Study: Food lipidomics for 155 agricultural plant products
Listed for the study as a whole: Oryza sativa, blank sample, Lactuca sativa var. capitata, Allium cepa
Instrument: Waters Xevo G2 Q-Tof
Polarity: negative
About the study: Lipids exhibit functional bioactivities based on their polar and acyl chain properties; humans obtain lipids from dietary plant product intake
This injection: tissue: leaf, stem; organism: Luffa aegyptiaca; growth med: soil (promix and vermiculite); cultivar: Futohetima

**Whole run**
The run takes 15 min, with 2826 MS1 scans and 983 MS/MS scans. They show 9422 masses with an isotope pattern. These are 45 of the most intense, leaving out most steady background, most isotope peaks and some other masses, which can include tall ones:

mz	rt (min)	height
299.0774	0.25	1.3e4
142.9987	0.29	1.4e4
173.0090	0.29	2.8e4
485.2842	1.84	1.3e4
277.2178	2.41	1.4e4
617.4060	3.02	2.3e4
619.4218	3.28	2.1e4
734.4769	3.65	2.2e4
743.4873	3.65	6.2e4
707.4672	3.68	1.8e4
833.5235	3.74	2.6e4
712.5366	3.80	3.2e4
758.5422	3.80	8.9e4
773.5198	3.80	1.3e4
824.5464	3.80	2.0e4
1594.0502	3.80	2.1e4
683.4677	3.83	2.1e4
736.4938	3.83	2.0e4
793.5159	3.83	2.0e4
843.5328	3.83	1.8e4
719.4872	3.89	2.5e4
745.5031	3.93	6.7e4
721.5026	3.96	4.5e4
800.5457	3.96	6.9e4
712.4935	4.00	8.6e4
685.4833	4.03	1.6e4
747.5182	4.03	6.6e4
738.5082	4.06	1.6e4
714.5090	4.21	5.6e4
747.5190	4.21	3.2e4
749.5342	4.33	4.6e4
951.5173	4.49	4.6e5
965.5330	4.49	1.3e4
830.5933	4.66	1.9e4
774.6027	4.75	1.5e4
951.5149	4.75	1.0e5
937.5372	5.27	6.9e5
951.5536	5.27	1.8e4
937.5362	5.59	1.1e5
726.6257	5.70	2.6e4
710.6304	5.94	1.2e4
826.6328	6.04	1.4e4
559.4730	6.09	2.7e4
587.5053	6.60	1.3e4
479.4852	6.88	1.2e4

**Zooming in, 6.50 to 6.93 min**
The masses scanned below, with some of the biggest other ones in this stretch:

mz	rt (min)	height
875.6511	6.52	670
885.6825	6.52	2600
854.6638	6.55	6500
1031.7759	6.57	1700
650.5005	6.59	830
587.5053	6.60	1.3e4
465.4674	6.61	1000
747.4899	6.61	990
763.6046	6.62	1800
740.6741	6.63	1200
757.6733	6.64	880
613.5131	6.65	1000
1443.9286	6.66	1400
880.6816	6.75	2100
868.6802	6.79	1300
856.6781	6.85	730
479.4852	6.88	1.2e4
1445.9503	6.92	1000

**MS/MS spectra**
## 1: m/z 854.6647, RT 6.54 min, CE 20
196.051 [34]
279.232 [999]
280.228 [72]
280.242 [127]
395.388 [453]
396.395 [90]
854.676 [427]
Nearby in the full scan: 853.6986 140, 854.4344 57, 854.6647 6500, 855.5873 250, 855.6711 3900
Ion C49H93NO8P-, likely [M-H]- of C49H94NO8P; structure open. Class: Glycerophospholipids.
Annotated peaks: 279.232 = C18H31O2-; 280.228 = C17H30NO2-; 395.388 = C26H51O2-

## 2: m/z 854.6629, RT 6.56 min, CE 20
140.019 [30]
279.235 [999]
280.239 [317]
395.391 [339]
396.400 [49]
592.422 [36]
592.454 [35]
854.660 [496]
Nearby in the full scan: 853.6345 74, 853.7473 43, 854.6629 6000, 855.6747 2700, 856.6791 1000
Lipid: PE 18:2_26:0 (C49H94NO8P, [M-H]-).
Annotated peaks: 395.391 = C26H51O2-; 854.660 = precursor

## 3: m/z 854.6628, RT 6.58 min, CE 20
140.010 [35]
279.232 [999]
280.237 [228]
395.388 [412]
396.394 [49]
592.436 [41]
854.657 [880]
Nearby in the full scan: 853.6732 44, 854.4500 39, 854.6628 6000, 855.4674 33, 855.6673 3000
C49H94NO8P, seen as [M-H]-: PE 18:2_26:0. Class: phosphatidylethanolamine.
Annotated peaks: 279.232 = C18H31O2-; 395.388 = C26H51O2-; 592.436 = C31H63NO7P-; 854.657 = precursor

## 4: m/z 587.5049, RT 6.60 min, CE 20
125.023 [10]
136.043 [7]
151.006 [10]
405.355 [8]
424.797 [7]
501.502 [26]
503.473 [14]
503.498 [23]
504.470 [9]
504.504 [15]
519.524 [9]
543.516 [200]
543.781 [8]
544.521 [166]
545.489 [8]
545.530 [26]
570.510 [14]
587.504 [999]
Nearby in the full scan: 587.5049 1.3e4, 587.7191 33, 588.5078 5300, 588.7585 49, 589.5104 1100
Ion C38H67O4-, likely [M-H]- of C38H68O4; structure open. This scan alone may not settle the call.
Annotated peaks: 501.502 = C35H65O- loss of C3H2O3; 543.516 = C37H67O2- loss of CO2; 587.504 = precursor

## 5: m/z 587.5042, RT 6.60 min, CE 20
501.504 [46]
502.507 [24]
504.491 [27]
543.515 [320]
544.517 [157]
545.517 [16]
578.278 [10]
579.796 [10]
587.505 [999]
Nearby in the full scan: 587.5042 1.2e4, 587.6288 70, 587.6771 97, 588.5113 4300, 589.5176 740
Ion C38H67O4-, likely [M-H]- of C38H68O4; structure open. Class: Organooxygen compounds.
Candidates for C38H68O4 [M-H]-, with the chance of each: 0.11 CCCCCCCCCCCCCCCCCCCCCCCCCCCCCCCC(=O)c1c(O)cc(O)cc1O (in silico); 0.89 none of these
Annotated peaks: 501.504 = C35H65O- loss of C3H2O3; 543.515 = C37H67O2- loss of CO2; 587.505 = precursor

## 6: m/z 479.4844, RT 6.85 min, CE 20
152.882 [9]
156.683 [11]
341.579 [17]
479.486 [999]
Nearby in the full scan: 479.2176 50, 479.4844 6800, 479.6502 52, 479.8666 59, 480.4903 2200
Tentative composition C32H63O2-. This scan alone may not settle the call.

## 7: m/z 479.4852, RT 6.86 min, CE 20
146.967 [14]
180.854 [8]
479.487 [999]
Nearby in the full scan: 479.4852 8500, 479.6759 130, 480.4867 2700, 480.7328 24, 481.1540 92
Tentative composition C32H63O2-. This scan alone may not settle the call.

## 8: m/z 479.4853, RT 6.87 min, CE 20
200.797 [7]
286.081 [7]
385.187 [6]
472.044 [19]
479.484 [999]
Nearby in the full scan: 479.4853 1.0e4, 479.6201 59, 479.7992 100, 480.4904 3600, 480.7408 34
Tentative composition C32H63O2-.

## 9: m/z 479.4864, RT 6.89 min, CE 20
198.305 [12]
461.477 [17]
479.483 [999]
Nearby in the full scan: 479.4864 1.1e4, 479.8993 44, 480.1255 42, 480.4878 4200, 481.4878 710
Composition C32H63O2-; not identified further. This scan alone may not settle the call.

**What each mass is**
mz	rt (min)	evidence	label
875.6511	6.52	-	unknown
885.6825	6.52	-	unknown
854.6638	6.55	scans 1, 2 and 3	PE 18:2_26:0, C49H94NO8P [M-H]-
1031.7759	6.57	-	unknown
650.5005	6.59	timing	probably [M+NO3]- of the molecule that gives 587.5053 (C38H68O4)
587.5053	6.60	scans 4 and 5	probably C38H68O4 [M-H]-
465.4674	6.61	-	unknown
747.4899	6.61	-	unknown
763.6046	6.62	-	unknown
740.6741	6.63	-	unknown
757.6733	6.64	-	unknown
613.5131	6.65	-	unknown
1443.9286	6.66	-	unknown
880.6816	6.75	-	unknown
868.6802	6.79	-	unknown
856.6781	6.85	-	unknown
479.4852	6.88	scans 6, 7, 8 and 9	tentatively C32H63O2-
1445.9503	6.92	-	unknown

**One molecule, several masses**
- At 6.60 min, 2 masses probably come from one molecule, C38H68O4: 587.5053 [M-H]- and 650.5005 [M+NO3]-.